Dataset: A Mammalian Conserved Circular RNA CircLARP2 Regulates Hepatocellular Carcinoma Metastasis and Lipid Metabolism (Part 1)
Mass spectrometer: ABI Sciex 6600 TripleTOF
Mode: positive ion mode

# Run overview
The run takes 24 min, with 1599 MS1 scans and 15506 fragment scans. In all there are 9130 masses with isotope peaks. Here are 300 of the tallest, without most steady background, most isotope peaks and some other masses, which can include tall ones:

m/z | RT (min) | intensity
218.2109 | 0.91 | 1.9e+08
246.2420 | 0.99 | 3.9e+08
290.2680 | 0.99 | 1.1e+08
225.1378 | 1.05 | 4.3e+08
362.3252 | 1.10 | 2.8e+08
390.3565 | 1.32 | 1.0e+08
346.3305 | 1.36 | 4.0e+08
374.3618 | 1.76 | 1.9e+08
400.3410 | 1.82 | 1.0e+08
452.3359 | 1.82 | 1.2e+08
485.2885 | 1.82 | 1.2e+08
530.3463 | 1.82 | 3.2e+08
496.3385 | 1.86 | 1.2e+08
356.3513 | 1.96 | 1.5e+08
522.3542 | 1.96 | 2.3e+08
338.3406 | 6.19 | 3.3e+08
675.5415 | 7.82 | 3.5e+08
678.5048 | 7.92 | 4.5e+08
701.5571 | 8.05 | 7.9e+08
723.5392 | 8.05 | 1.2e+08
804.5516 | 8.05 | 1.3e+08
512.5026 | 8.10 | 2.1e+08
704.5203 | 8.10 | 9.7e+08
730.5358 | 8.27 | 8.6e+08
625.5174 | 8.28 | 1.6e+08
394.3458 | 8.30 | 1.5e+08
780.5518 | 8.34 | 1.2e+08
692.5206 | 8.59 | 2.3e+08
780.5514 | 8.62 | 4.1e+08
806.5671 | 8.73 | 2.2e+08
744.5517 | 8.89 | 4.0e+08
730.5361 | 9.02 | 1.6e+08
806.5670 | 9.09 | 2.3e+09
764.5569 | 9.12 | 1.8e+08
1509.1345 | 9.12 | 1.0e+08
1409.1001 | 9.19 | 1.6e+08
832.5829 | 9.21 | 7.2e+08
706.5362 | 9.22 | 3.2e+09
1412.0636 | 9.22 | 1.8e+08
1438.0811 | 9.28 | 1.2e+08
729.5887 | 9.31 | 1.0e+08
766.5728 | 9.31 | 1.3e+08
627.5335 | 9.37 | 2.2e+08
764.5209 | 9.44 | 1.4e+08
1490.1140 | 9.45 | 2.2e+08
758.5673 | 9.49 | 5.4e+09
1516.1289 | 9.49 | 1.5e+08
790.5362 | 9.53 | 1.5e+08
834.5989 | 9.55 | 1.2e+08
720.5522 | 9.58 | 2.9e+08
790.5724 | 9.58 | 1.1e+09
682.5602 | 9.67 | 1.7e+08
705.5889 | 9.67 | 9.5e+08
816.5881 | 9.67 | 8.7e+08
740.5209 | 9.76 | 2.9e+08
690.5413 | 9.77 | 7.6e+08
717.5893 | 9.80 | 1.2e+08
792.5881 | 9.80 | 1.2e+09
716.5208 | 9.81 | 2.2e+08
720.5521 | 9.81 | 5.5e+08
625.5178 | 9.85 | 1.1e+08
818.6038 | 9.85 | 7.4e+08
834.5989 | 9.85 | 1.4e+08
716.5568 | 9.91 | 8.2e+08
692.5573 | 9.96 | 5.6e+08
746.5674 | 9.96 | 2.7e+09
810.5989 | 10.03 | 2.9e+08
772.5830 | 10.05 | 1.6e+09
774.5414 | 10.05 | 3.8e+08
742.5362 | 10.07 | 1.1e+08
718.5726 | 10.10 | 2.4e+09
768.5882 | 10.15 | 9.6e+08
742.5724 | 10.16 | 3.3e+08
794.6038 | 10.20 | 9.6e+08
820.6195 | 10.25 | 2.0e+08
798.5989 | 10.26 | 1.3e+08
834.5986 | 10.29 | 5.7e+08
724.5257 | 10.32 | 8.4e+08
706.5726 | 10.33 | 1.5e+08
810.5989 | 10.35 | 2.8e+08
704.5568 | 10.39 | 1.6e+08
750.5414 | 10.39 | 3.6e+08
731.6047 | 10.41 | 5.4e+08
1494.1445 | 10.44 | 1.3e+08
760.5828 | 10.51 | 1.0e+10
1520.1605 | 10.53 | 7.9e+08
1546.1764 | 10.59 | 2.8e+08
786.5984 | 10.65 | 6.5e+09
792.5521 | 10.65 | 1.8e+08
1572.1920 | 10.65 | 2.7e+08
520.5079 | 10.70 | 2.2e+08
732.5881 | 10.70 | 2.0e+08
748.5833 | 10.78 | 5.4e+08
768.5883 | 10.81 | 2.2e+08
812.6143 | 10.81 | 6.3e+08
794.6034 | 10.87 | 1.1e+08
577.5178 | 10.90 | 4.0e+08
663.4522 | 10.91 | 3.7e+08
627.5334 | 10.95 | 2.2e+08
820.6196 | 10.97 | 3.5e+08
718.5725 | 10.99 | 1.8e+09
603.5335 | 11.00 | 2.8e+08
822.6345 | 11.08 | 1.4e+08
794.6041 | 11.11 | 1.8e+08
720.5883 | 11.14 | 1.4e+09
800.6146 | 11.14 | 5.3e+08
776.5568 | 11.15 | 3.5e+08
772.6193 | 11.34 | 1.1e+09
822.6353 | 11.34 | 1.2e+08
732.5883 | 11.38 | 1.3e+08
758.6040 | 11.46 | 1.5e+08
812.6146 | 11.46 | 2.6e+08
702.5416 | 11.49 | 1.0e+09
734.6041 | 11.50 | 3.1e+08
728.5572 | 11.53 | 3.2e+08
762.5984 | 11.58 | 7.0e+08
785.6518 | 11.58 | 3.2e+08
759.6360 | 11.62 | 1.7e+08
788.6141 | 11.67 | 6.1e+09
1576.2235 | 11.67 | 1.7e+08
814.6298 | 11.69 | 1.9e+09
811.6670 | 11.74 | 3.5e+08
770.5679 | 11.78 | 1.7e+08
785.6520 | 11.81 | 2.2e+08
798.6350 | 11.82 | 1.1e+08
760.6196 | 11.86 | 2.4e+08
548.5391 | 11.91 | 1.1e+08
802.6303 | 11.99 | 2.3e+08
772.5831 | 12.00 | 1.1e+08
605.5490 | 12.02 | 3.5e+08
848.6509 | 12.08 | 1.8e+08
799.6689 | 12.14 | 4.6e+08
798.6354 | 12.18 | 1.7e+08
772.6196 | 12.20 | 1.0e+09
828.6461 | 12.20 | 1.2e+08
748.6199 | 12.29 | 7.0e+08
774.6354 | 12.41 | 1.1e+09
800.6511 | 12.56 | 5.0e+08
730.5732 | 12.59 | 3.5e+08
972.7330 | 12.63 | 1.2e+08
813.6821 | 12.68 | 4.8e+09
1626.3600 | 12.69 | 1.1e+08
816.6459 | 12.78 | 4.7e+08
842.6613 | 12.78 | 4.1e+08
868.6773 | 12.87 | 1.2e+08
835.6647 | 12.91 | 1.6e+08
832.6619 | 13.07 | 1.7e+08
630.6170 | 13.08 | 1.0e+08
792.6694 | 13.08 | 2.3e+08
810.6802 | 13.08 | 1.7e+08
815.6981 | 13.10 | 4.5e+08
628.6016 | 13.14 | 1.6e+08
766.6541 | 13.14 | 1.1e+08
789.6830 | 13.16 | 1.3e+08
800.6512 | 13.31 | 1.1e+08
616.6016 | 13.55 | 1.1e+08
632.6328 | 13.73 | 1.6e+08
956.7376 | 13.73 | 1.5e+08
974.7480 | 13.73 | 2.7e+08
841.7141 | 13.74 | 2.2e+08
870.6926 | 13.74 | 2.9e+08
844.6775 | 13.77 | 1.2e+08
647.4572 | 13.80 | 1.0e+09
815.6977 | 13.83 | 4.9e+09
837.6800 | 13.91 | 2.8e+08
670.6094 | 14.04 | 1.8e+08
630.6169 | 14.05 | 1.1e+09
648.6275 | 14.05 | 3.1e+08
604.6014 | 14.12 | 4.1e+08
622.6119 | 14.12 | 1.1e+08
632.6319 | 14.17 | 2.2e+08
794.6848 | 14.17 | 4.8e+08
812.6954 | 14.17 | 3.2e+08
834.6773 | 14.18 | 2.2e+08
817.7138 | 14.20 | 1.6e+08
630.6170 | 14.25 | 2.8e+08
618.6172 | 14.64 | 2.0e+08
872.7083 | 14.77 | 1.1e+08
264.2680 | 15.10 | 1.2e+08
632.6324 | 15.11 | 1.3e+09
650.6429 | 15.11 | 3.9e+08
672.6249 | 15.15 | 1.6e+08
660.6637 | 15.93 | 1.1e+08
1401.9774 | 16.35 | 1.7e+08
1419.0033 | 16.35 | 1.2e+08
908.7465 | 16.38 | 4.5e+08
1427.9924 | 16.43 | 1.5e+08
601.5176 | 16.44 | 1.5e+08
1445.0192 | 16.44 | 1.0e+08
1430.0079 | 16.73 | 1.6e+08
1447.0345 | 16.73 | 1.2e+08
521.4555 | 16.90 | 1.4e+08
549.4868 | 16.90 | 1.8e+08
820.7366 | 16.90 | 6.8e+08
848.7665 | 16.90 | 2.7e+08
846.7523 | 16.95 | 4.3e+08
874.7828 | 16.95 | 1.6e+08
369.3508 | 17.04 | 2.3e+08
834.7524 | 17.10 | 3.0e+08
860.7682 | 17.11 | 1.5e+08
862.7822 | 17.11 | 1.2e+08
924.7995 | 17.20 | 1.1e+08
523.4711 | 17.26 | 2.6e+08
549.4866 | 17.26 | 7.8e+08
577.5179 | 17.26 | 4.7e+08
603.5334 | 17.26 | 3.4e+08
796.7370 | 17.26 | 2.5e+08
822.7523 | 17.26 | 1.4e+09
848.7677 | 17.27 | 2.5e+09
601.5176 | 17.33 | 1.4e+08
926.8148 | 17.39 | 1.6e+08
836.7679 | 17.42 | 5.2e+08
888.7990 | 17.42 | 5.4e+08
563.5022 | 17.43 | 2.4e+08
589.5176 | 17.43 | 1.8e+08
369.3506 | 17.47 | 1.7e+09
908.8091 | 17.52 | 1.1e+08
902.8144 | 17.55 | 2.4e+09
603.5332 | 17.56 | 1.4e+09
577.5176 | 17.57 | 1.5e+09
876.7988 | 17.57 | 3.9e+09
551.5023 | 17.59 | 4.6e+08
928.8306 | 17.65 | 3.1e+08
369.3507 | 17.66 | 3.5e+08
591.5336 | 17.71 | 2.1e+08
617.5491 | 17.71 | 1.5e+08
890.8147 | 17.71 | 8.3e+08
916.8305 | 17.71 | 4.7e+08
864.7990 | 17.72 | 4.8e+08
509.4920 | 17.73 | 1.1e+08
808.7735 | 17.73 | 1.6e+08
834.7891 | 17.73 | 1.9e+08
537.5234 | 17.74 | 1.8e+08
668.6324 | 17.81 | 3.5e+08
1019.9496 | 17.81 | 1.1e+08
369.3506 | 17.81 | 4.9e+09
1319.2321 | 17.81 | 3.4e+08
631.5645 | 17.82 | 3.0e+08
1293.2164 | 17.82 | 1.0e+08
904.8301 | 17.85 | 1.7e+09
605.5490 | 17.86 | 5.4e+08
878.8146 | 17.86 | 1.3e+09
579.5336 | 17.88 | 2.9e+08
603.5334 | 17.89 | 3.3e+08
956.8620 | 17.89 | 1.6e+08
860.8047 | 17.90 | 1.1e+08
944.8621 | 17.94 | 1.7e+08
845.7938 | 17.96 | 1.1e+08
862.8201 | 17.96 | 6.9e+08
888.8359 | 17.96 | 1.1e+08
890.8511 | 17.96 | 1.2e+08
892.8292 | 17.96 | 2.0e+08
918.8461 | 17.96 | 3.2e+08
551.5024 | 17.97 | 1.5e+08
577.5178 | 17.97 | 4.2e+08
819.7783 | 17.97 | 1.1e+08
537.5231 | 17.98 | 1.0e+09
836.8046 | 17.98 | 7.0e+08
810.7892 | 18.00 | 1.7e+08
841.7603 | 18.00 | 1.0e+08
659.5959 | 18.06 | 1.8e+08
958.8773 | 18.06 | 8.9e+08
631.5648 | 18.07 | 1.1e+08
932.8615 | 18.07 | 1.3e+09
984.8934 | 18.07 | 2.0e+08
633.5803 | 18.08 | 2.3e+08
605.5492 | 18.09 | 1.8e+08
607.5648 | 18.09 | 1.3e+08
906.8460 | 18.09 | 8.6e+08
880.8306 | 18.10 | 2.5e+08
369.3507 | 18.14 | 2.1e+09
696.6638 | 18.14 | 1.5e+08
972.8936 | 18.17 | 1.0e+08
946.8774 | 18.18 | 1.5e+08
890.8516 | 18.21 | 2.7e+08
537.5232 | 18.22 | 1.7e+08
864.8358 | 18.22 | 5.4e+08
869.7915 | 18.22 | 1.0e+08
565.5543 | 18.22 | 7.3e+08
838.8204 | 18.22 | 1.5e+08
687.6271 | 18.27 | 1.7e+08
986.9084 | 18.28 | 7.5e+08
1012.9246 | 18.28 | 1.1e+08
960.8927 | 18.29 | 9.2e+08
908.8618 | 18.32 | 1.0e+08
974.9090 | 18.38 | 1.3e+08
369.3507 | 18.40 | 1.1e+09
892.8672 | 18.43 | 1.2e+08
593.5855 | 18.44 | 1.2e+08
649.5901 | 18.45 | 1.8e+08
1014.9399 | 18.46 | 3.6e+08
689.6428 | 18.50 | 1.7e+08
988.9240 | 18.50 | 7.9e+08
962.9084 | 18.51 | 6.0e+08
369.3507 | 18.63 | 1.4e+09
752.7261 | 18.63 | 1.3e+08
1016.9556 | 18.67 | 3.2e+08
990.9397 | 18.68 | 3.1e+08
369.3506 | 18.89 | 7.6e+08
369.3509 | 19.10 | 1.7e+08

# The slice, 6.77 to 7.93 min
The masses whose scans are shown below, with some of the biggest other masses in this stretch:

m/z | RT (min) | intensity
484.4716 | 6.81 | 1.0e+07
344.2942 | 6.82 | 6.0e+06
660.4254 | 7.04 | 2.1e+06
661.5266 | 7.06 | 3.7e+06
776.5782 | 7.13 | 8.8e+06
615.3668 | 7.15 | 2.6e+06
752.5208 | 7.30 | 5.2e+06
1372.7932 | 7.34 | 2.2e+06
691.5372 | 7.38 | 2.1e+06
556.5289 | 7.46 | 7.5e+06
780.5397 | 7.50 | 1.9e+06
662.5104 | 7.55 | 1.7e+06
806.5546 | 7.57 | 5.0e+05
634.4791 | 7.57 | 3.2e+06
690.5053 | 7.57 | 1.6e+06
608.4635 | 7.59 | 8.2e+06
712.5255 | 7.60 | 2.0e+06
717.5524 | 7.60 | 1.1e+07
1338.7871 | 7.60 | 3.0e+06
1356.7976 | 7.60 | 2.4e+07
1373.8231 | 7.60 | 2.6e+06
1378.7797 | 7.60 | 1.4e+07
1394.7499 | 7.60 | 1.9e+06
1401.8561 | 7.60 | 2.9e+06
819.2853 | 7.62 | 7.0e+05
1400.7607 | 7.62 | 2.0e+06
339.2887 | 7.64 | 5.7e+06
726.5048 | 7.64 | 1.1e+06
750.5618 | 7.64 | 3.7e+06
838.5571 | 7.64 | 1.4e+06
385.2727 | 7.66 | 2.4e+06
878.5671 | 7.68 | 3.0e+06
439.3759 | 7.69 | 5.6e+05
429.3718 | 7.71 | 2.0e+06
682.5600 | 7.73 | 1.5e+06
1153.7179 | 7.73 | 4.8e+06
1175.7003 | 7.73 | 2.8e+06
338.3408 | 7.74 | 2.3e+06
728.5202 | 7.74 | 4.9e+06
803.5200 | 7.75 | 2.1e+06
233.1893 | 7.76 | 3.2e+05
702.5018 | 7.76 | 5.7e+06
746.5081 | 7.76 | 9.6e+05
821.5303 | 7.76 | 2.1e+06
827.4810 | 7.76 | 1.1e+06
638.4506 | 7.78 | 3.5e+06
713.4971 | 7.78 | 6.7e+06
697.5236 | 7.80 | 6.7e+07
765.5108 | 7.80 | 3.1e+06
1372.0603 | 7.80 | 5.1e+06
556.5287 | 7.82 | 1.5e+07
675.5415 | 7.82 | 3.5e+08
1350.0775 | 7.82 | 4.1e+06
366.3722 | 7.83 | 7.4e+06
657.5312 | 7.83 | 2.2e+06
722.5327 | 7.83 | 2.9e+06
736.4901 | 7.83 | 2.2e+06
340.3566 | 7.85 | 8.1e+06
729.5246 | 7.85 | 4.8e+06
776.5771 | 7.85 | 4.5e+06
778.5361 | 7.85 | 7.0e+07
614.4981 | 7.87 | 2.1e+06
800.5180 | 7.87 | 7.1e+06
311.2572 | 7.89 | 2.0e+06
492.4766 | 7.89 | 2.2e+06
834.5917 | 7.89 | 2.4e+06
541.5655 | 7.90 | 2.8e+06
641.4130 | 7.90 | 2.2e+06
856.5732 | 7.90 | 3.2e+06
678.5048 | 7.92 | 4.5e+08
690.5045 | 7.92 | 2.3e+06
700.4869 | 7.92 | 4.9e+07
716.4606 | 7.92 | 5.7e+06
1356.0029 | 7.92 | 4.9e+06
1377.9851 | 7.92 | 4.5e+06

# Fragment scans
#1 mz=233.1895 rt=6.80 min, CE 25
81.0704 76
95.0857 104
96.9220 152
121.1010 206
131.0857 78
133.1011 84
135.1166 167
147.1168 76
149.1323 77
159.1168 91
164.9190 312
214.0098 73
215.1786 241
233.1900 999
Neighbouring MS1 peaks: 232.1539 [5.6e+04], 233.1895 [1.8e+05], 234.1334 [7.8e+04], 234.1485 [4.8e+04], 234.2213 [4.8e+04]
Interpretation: Ion formula C16H25O+; adduct and structure open. Estimated probability 1.00.
Peak assignments: 81.0704: C6H9+ | 95.0857: C7H11+ | 121.1010: C9H13+ | 131.0857: C10H11+ | 133.1011: C10H13+ | 135.1166: C10H15+ (C6H10O lost) | 147.1168: C11H15+ (C5H10O lost) | 149.1323: C11H17+ (C5H8O lost) | 159.1168: C12H15+ (C4H10O lost) | 215.1786: C16H23+ (H2O lost) | 233.1900: C16H25O+ precursor

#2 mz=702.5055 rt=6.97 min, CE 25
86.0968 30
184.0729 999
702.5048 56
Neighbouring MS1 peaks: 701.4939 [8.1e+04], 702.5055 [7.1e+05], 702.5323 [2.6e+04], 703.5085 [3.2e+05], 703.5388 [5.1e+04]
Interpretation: Level 3: PC 30:2 | C38H72NO8P | [M+H]+. Sum composition; the individual chains are not resolved.
Peak assignments: 184.0729: C5H15NO4P+ | 702.5048: C38H73NO8P+ precursor

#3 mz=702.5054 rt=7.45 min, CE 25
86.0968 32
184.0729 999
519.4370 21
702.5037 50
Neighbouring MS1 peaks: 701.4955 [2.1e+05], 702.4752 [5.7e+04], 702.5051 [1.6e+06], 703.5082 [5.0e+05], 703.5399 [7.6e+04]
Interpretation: Ion C38H73NO8P+, likely [M+H]+ of C38H72NO8P; structure open. Estimated probability 0.99.
Peak assignments: 184.0729: C5H15NO4P+ | 702.5037: C38H73NO8P+ precursor

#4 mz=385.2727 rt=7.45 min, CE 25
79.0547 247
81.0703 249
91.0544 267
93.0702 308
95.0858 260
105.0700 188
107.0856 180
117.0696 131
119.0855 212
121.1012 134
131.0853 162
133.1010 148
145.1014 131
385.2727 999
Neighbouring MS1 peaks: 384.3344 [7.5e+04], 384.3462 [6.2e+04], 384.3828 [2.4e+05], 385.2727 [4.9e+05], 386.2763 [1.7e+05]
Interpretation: Ion formula C25H37O3+; adduct and structure open. Estimated probability 1.00.
Peak assignments: 79.0547: C6H7+ | 81.0703: C6H9+ | 91.0544: C7H7+ | 93.0702: C7H9+ | 95.0858: C7H11+ | 105.0700: C8H9+ | 107.0856: C8H11+ | 117.0696: C9H9+ | 119.0855: C9H11+ | 121.1012: C9H13+ | 131.0853: C10H11+ | 133.1010: C10H13+ | 145.1014: C11H13+ | 385.2727: C25H37O3+ precursor

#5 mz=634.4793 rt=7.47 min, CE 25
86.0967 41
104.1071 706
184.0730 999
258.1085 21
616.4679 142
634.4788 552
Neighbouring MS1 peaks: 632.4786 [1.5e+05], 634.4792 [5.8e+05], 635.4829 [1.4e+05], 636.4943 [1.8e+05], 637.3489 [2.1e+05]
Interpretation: Ion C34H69NO7P+, likely [M+H]+ of C34H68NO7P; structure open. Estimated probability 1.00. Likely class: Glycerophospholipids.
Peak assignments: 86.0967: C5H12N+ | 104.1071: C5H14NO+ | 184.0730: C5H15NO4P+ | 634.4788: C34H69NO7P+ precursor

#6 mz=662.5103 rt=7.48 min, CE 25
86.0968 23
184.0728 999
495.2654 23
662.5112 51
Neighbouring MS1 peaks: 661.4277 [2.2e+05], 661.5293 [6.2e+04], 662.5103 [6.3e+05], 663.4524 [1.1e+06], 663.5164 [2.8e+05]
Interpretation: ether phosphatidylcholine; PC O-28:1; C36H72NO7P; [M+H]+.
Peak assignments: 184.0728: C5H15NO4P+ | 662.5112: C36H73NO7P+ precursor

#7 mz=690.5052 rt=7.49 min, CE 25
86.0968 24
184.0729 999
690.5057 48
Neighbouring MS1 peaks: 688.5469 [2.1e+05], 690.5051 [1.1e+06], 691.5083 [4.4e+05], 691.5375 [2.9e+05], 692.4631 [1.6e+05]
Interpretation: Ion formula C37H73NO8P+; adduct and structure open. Estimated probability 0.99. Likely class: Glycerophospholipids.
Peak assignments: 184.0729: C5H15NO4P+ | 690.5057: C37H73NO8P+ precursor

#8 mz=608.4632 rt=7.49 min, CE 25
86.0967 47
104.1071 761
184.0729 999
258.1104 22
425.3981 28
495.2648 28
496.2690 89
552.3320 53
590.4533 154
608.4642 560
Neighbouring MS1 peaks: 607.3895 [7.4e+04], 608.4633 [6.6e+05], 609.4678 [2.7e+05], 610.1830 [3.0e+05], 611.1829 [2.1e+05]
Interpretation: [M+H]+ of LPC 24:0, C32H66NO7P (rule-based lipid annotation). The spectrum gives chain length, not branching or attachment site.
Peak assignments: 86.0967: C5H12N+ | 104.1071: C5H14NO+ | 184.0729: C5H15NO4P+ | 590.4533: C32H65NO6P+ (H2O lost) | 608.4642: C32H67NO7P+ precursor

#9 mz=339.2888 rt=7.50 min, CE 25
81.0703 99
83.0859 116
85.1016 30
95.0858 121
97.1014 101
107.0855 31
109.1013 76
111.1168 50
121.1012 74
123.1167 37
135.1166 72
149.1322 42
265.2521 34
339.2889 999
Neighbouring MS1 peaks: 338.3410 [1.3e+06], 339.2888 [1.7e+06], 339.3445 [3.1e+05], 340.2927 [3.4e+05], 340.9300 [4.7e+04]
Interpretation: Ion formula C21H39O3+; adduct and structure open. Estimated probability 1.00. Likely class: Glycerolipids. May be an in-source fragment.
Peak assignments: 81.0703: C6H9+ | 83.0859: C6H11+ | 85.1016: C6H13+ | 95.0858: C7H11+ | 97.1014: C7H13+ | 107.0855: C8H11+ | 109.1013: C8H13+ | 111.1168: C8H15+ | 121.1012: C9H13+ | 123.1167: C9H15+ | 135.1166: C10H15+ | 149.1322: C11H17+ | 265.2521: C18H33O+ (C3H6O2 lost) | 339.2889: C21H39O3+ precursor

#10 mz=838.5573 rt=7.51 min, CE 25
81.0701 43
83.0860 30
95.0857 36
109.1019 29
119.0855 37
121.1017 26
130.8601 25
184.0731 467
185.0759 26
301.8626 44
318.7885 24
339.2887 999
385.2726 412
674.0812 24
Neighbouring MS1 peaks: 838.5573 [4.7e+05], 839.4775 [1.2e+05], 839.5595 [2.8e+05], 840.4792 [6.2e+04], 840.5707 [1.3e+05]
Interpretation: Ion C46H81NO10P+, likely [M+H]+ of C46H80NO10P; structure open. Estimated probability 0.96. Likely class: Glycerophospholipids.
Peak assignments: 81.0701: C6H9+ | 184.0731: C5H15NO4P+ | 339.2887: C21H39O3+ | 385.2726: C18H42O6P+

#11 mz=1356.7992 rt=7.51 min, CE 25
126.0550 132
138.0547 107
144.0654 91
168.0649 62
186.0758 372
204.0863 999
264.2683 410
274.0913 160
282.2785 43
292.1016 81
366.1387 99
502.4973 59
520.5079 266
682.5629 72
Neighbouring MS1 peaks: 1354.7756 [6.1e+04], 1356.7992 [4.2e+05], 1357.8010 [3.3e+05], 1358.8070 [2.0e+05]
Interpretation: Ion C65H118N3O26+, likely [M+H]+ of C65H117N3O26; structure open. Estimated probability 0.98. Likely class: Sphingolipids.
Ranked candidates for C65H117N3O26 [M+H]+: GM2 d18:1/16:0, CCCCCCCCCCCCCC=CC(O)C(COC1OC(CO)C(OC2OC(CO)C(OC3OC(CO)C(O)C(O)C3NC(C)=O)C(OC3(C(=O)O)CC(O)C(NC(C)=O)C(C(O)C(O)CO)O3)C2O)C(O)C1O)NC(=O)CCCCCCCCCCCCCCC 48% | CCCCCCCCCCCCCC=CC(O)C(COC1OC(CO)C(OC2OC(CO)C(OC3OC(COC4(C(=O)O)CC(O)C(NC(C)=O)C(C(O)C(O)CO)O4)C(O)C(O)C3NC(C)=O)C(O)C2O)C(O)C1O)NC(=O)CCCCCCCCCCCCCCC 5% | not listed 47%
Peak assignments: 126.0550: C6H8NO2+ | 138.0547: C7H8NO2+ | 144.0654: C6H10NO3+ | 168.0649: C8H10NO3+ | 186.0758: C8H12NO4+ | 204.0863: C8H14NO5+ | 264.2683: C18H34N+ | 274.0913: C11H16NO7+ | 282.2785: C18H36NO+ | 366.1387: C14H24NO10+ | 502.4973: C34H64NO+

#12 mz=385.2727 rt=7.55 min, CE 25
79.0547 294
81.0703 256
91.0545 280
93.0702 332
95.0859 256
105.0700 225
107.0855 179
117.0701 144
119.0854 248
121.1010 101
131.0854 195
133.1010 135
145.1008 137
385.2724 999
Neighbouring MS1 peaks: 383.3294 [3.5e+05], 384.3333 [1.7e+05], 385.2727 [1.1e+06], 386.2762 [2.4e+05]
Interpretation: Elutes with scan 10, whose fragments include this mass, so it may be a piece formed before the scan. Going by this scan only: Ion formula C25H37O3+; adduct and structure open. Estimated probability 1.00.
Peak assignments: 79.0547: C6H7+ | 81.0703: C6H9+ | 91.0545: C7H7+ | 93.0702: C7H9+ | 95.0859: C7H11+ | 105.0700: C8H9+ | 107.0855: C8H11+ | 117.0701: C9H9+ | 119.0854: C9H11+ | 121.1010: C9H13+ | 131.0854: C10H11+ | 133.1010: C10H13+ | 145.1008: C11H13+ | 385.2724: C25H37O3+ precursor

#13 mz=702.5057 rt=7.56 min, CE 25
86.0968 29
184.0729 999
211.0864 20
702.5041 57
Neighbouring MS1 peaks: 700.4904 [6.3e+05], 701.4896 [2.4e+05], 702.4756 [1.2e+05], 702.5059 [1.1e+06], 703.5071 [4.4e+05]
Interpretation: PC 30:2, C38H72NO8P, [M+H]+; phosphatidylcholine by its class-specific fragments.
Peak assignments: 184.0729: C5H15NO4P+ | 702.5041: C38H73NO8P+ precursor

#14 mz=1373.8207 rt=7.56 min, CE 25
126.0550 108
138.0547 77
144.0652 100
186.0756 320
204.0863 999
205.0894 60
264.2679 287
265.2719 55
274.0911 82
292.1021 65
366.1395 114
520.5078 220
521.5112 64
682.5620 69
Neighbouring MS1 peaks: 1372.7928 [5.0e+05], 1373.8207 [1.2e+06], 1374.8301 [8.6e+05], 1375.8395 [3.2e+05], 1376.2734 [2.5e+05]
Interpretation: Appears at about the same time as scan 11, and the two masses fit one molecule, C65H117N3O26, as [M+H]+ there and [M+NH4]+ here. So this ion is probably C65H121N4O26+.
Ranked candidates for C65H117N3O26 [M+NH4]+: GM2 d18:1/16:0, CCCCCCCCCCCCCC=CC(O)C(COC1OC(CO)C(OC2OC(CO)C(OC3OC(CO)C(O)C(O)C3NC(C)=O)C(OC3(C(=O)O)CC(O)C(NC(C)=O)C(C(O)C(O)CO)O3)C2O)C(O)C1O)NC(=O)CCCCCCCCCCCCCCC 44% | GM2 d20:1/14:0, CCCCCCCCCCCCCCCC=CC(O)C(COC1OC(CO)C(OC2OC(CO)C(OC3OC(CO)C(O)C(O)C3NC(C)=O)C(OC3(C(=O)O)CC(O)C(NC(C)=O)C(C(O)C(O)CO)O3)C2O)C(O)C1O)NC(=O)CCCCCCCCCCCCC 6% | not listed 50%
Peak assignments: 126.0550: C6H8NO2+ | 138.0547: C7H8NO2+ | 144.0652: C6H10NO3+ | 186.0756: C8H12NO4+ | 204.0863: C8H14NO5+ | 264.2679: C18H34N+ | 292.1021: C11H18NO8+ | 366.1395: C14H24NO10+

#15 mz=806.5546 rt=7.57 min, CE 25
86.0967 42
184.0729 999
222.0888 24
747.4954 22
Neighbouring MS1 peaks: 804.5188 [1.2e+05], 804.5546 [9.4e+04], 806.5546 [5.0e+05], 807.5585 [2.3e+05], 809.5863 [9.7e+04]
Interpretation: Ion formula C42H81NO11P+; adduct and structure open. Estimated probability 0.96. Likely class: Glycerophospholipids.
Peak assignments: 86.0967: C5H12N+ | 184.0729: C5H15NO4P+

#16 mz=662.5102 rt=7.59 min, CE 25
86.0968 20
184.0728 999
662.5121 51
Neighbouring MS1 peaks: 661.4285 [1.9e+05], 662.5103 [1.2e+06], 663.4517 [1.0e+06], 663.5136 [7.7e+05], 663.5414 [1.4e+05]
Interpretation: Ion C36H73NO7P+, likely [M+H]+ of C36H72NO7P; structure open. Estimated probability 0.94. Likely class: Glycerophospholipids.
Peak assignments: 184.0728: C5H15NO4P+ | 662.5121: C36H73NO7P+ precursor

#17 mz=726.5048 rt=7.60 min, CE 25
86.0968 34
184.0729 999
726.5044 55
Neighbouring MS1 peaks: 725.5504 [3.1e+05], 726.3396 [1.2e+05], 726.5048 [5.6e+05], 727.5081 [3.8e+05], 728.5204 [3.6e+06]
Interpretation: Ion C40H73NO8P+, likely [M+H]+ of C40H72NO8P; structure open. Estimated probability 0.95.
Peak assignments: 184.0729: C5H15NO4P+ | 726.5044: C40H73NO8P+ precursor

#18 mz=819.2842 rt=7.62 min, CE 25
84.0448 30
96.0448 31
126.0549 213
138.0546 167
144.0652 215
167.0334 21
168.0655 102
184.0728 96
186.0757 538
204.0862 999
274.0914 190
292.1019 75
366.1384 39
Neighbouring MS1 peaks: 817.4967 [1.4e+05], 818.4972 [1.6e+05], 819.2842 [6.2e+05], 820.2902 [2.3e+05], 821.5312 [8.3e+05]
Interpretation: Ion formula C31H51N2O23+; adduct and structure open. Estimated probability 0.95. Likely class: Organooxygen compounds.
Peak assignments: 126.0549: C6H8NO2+ | 138.0546: C7H8NO2+ | 144.0652: C6H10NO3+ | 168.0655: C8H10NO3+ | 186.0757: C8H12NO4+ | 204.0862: C8H14NO5+ | 274.0914: C11H16NO7+ | 292.1019: C11H18NO8+

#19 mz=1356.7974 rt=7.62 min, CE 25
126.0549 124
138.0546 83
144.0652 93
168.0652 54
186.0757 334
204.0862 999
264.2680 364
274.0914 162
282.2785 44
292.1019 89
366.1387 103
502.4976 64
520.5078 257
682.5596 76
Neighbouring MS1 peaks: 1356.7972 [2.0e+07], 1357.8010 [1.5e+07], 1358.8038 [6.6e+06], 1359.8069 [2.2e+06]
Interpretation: Ion C65H118N3O26+, likely [M+H]+ of C65H117N3O26; structure open. Estimated probability 0.98. Likely class: Sphingolipids.
Ranked candidates for C65H117N3O26 [M+H]+: GM2 d18:1/16:0, CCCCCCCCCCCCCC=CC(O)C(COC1OC(CO)C(OC2OC(CO)C(OC3OC(CO)C(O)C(O)C3NC(C)=O)C(OC3(C(=O)O)CC(O)C(NC(C)=O)C(C(O)C(O)CO)O3)C2O)C(O)C1O)NC(=O)CCCCCCCCCCCCCCC 48% | CCCCCCCCCCCCCC=CC(O)C(COC1OC(CO)C(OC2OC(CO)C(OC3OC(COC4(C(=O)O)CC(O)C(NC(C)=O)C(C(O)C(O)CO)O4)C(O)C(O)C3NC(C)=O)C(O)C2O)C(O)C1O)NC(=O)CCCCCCCCCCCCCCC 5% | not listed 47%
Peak assignments: 126.0549: C6H8NO2+ | 138.0546: C7H8NO2+ | 144.0652: C6H10NO3+ | 168.0652: C8H10NO3+ | 186.0757: C8H12NO4+ | 204.0862: C8H14NO5+ | 264.2680: C18H34N+ | 274.0914: C11H16NO7+ | 282.2785: C18H36NO+ | 366.1387: C14H24NO10+ | 502.4976: C34H64NO+

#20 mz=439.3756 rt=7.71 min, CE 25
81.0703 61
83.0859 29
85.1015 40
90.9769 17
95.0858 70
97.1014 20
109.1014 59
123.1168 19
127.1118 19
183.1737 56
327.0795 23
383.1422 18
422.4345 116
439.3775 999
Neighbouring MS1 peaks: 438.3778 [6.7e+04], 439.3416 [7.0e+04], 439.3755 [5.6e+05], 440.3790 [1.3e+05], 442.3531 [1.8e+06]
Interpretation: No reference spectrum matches. Formula: undetermined. Fragments with one fitting formula: 127.1118 C8H15O+, 123.1168 C9H15+, 109.1014 C8H13+, 97.1014 C7H13+, 95.0858 C7H11+, 85.1015 C6H13+, 83.0859 C6H11+, 81.0703 C6H9+.

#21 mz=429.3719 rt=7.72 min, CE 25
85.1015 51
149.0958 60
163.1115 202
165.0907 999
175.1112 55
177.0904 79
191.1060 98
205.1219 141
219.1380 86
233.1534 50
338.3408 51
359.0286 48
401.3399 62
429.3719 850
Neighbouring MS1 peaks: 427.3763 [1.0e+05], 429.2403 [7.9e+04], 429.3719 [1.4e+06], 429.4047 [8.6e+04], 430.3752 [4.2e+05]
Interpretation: Ion formula C29H49O2+; adduct and structure open. Estimated probability 0.99. Likely class: Prenol lipids.
Peak assignments: 85.1015: C6H13+ | 149.0958: C10H13O+ | 163.1115: C11H15O+ | 165.0907: C10H13O2+ | 175.1112: C12H15O+ | 177.0904: C11H13O2+ | 191.1060: C12H15O2+ | 205.1219: C13H17O2+ | 219.1380: C14H19O2+ | 233.1534: C15H21O2+ | 429.3719: C29H49O2+ precursor

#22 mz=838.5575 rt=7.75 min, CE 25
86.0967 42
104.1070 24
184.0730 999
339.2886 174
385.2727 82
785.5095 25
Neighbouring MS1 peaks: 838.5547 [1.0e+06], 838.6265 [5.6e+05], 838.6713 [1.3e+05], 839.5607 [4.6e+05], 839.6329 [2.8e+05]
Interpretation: Ion formula C46H81NO10P+; adduct and structure open. Estimated probability 0.99. Likely class: Glycerophospholipids.
Peak assignments: 86.0967: C5H12N+ | 184.0730: C5H15NO4P+ | 339.2886: C21H39O3+

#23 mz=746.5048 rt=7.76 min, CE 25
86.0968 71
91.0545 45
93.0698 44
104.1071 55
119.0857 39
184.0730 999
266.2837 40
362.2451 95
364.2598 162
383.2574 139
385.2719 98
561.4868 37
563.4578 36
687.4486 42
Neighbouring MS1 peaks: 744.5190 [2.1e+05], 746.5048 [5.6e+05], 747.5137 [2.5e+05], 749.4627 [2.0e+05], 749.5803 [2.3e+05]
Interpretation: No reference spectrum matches. Formula: undetermined. Fragments with one fitting formula: 104.1071 C5H14NO+, 86.0968 C5H12N+.

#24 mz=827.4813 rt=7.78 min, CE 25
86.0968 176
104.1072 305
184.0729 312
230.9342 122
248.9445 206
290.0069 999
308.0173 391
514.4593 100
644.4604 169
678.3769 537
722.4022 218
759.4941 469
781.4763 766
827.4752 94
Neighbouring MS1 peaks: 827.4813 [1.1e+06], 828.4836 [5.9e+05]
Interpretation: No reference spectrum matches. Formula: undetermined. Precursor loses CH2O2 to 781.4763. Fragments with one fitting formula: 104.1072 C5H14NO+, 86.0968 C5H12N+. Commonly read as 104.1072 (choline), though other structures fit.

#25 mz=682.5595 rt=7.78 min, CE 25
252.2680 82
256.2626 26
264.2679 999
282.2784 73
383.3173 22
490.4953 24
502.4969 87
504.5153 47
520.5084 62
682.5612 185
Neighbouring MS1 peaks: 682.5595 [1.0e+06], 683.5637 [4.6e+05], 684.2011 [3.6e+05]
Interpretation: Ion formula C40H76NO7+; adduct and structure open. Estimated probability 1.00.
Peak assignments: 252.2680: C17H34N+ | 264.2679: C18H34N+ | 282.2784: C18H36NO+ | 504.5153: C34H66NO+ | 520.5084: C34H66NO2+ | 682.5612: C40H76NO7+ precursor

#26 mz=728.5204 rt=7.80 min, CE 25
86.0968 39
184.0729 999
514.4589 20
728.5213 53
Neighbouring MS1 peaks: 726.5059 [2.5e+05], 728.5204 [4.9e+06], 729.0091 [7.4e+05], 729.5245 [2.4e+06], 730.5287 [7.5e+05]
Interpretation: [M+H]+ of PC 32:3, C40H74NO8P (rule-based lipid annotation).
Peak assignments: 184.0729: C5H15NO4P+ | 728.5213: C40H75NO8P+ precursor

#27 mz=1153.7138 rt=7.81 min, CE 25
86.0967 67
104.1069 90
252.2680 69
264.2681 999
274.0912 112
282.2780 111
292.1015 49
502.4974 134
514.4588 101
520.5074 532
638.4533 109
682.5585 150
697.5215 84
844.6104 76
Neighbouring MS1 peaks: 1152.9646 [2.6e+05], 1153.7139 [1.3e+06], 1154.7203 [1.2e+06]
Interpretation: [M+H]+ of C57H104N2O21; a weak lead is GM3 d18:1/16:0, CCCCCCCCCCCCCC=CC(O)C(COC1OC(CO)C(OC2OC(CO)C(O)C(OC3(C(=O)O)CC(O)C(NC(C)=O)C(C(O)C(O)CO)O3)C2O)C(O)C1O)NC(=O)CCCCCCCCCCCCCCC or something close to it. Estimated probability 0.56. Likely class: Sphingolipids.
Peak assignments: 86.0967: C5H12N+ | 104.1069: C5H14NO+ | 252.2680: C17H34N+ | 264.2681: C18H34N+ | 502.4974: C34H64NO+ | 697.5215: C35H73N2O11+

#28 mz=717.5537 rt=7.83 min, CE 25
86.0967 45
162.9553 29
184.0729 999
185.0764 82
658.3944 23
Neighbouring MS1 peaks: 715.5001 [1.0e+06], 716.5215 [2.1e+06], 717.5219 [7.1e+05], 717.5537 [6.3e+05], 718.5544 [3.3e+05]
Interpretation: Best ion formula, uncertain: C39H78N2O7P+. The spectrum may be mixed.
Peak assignments: 86.0967: C5H12N+ | 184.0729: C5H15NO4P+

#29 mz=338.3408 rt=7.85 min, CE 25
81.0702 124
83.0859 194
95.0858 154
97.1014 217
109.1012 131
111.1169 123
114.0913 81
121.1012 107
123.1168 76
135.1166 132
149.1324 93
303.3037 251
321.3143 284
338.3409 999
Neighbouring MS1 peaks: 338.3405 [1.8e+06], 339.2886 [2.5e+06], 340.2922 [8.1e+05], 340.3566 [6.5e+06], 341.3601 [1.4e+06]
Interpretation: Ion formula C22H44NO+; adduct and structure open. Estimated probability 1.00. Likely class: Fatty Acyls.
Peak assignments: 81.0702: C6H9+ | 83.0859: C6H11+ | 95.0858: C7H11+ | 97.1014: C7H13+ | 109.1012: C8H13+ | 111.1169: C8H15+ | 114.0913: C6H12NO+ | 121.1012: C9H13+ | 123.1168: C9H15+ | 135.1166: C10H15+ | 149.1324: C11H17+ | 338.3409: C22H44NO+ precursor

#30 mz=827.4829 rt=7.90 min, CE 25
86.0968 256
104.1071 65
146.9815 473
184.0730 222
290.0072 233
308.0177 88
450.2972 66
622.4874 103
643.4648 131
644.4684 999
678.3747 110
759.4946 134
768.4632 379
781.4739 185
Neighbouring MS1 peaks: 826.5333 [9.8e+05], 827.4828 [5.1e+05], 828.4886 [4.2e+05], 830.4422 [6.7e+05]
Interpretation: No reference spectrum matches. Formula: undetermined. Fragments with one fitting formula: 104.1071 C5H14NO+, 86.0968 C5H12N+.

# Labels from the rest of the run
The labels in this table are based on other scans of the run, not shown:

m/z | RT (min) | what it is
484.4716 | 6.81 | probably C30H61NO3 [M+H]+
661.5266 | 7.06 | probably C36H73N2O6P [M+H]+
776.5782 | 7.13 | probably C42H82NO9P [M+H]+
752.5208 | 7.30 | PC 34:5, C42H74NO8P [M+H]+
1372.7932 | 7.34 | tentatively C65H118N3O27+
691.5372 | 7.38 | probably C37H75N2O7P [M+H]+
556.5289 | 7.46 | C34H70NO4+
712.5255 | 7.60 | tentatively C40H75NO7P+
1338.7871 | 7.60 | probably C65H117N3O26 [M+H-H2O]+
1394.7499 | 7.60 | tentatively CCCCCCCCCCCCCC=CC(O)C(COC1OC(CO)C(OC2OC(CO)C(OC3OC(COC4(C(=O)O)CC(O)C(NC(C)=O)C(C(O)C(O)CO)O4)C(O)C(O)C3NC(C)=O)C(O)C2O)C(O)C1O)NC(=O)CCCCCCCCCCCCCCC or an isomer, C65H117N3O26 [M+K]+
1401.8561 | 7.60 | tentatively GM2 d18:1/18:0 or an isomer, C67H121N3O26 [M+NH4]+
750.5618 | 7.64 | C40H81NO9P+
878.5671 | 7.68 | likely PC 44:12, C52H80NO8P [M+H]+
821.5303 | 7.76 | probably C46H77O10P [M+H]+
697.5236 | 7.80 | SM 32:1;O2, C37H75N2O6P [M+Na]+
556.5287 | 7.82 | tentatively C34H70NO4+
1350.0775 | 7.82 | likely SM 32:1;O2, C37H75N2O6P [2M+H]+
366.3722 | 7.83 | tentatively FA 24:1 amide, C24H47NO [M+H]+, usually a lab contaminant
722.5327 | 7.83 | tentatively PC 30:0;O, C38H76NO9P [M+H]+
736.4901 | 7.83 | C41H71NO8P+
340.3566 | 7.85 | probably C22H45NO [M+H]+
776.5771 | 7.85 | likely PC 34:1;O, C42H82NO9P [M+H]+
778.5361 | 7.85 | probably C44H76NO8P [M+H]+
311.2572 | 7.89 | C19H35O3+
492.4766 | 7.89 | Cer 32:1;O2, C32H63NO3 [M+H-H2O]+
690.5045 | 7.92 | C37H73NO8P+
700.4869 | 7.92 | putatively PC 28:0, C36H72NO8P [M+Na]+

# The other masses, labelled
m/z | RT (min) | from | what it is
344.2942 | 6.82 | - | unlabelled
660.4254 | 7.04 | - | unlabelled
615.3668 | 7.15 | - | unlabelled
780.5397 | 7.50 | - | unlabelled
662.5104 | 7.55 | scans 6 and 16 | PC O-28:1, C36H72NO7P [M+H]+
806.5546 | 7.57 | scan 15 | C42H81NO11P+
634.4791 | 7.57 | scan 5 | probably C34H68NO7P [M+H]+
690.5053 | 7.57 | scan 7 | C37H73NO8P+
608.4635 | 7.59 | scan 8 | LPC 24:0, C32H66NO7P [M+H]+
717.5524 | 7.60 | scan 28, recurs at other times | tentatively C39H78N2O7P+ (the spectrum may be mixed) (perhaps background, or a peak's tail)
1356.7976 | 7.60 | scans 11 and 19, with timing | probably [M+H]+ of the molecule that gives 1394.7499 (C65H117N3O26)
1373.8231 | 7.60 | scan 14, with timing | probably [M+NH4]+ of the molecule that gives 1394.7499 (C65H117N3O26)
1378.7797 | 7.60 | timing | probably [M+Na]+ of the molecule that gives 1394.7499 (C65H117N3O26)
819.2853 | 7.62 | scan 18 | C31H51N2O23+
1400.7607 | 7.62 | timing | probably [M+2Na-H]+ of the molecule that gives 1394.7499 (C65H117N3O26)
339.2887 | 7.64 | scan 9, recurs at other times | C21H39O3+ (perhaps background, or a peak's tail)
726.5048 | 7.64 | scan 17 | probably C40H72NO8P [M+H]+
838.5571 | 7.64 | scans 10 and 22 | probably C46H80NO10P [M+H]+
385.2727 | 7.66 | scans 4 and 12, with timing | C25H37O3+, probably an in-source fragment of the molecule that gives 838.5571 (C46H80NO10P)
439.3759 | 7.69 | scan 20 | unlabelled
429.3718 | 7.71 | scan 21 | C29H49O2+
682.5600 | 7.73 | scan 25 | C40H76NO7+
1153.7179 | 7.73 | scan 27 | tentatively GM3 d18:1/16:0 or an isomer, C57H104N2O21 [M+H]+
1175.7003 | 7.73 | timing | probably [M+Na]+ of the molecule that gives 1153.7179 (tentatively GM3 d18:1/16:0 or an isomer)
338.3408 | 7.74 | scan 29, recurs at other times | C22H44NO+ (perhaps background, or a peak's tail)
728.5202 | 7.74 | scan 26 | PC 32:3, C40H74NO8P [M+H]+
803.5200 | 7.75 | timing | probably [M+H-H2O]+ of the molecule that gives 821.5303 (C46H77O10P)
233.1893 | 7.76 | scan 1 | C16H25O+
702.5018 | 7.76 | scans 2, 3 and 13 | PC 30:2, C38H72NO8P [M+H]+
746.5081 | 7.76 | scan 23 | unlabelled
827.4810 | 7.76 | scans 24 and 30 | unlabelled
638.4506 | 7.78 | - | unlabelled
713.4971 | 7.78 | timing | probably [M+K]+ of the molecule that gives 697.5236 (SM 32:1;O2)
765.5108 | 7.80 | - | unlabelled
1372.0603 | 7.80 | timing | probably [2M+Na]+ of the molecule that gives 697.5236 (SM 32:1;O2)
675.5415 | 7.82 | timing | probably [M+H]+ of the molecule that gives 697.5236 (SM 32:1;O2)
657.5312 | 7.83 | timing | probably [M+H-H2O]+ of the molecule that gives 1350.0775 (likely SM 32:1;O2)
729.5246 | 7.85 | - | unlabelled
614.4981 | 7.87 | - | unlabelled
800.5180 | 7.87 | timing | probably [M+Na]+ of the molecule that gives 778.5361 (C44H76NO8P)
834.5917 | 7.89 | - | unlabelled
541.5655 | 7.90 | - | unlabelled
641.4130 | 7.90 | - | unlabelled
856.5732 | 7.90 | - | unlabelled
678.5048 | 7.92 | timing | probably [M+H]+ of the molecule that gives 700.4869 (putatively PC 28:0)
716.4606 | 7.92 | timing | probably [M+K]+ of the molecule that gives 700.4869 (putatively PC 28:0)
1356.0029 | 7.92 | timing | probably [2M+H]+ of the molecule that gives 700.4869 (putatively PC 28:0)
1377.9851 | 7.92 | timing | probably [2M+Na]+ of the molecule that gives 700.4869 (putatively PC 28:0)

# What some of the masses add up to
- At 7.60 min, 5 masses probably come from one molecule, tentatively CCCCCCCCCCCCCC=CC(O)C(COC1OC(CO)C(OC2OC(CO)C(OC3OC(COC4(C(=O)O)CC(O)C(NC(C)=O)C(C(O)C(O)CO)O4)C(O)C(O)C3NC(C)=O)C(O)C2O)C(O)C1O)NC(=O)CCCCCCCCCCCCCCC or an isomer (C65H117N3O26): 1394.7499 [M+K]+, 1356.7976 [M+H]+, 1378.7797 [M+Na]+, 1373.8231 [M+NH4]+ and 1400.7607 [M+2Na-H]+.
- At 7.64 min, 2 masses probably come from one molecule, C46H80NO10P: 838.5571 [M+H]+ and 385.2727 fragment.
- At 7.73 min, 2 masses probably come from one molecule, tentatively GM3 d18:1/16:0 or an isomer (C57H104N2O21): 1153.7179 [M+H]+ and 1175.7003 [M+Na]+.
- At 7.76 min, 2 masses probably come from one molecule, C46H77O10P: 821.5303 [M+H]+ and 803.5200 [M+H-H2O]+.
- At 7.80 min, 4 masses probably come from one molecule, SM 32:1;O2 (C37H75N2O6P): 697.5236 [M+Na]+, 675.5415 [M+H]+, 713.4971 [M+K]+ and 1372.0603 [2M+Na]+.
- At 7.82 min, 2 masses probably come from one molecule, likely SM 32:1;O2 (C37H75N2O6P): 1350.0775 [2M+H]+ and 657.5312 [M+H-H2O]+.
- At 7.85 min, 2 masses probably come from one molecule, C44H76NO8P: 778.5361 [M+H]+ and 800.5180 [M+Na]+.
- At 7.92 min, 5 masses probably come from one molecule, putatively PC 28:0 (C36H72NO8P): 700.4869 [M+Na]+, 678.5048 [M+H]+, 716.4606 [M+K]+, 1356.0029 [2M+H]+ and 1377.9851 [2M+Na]+.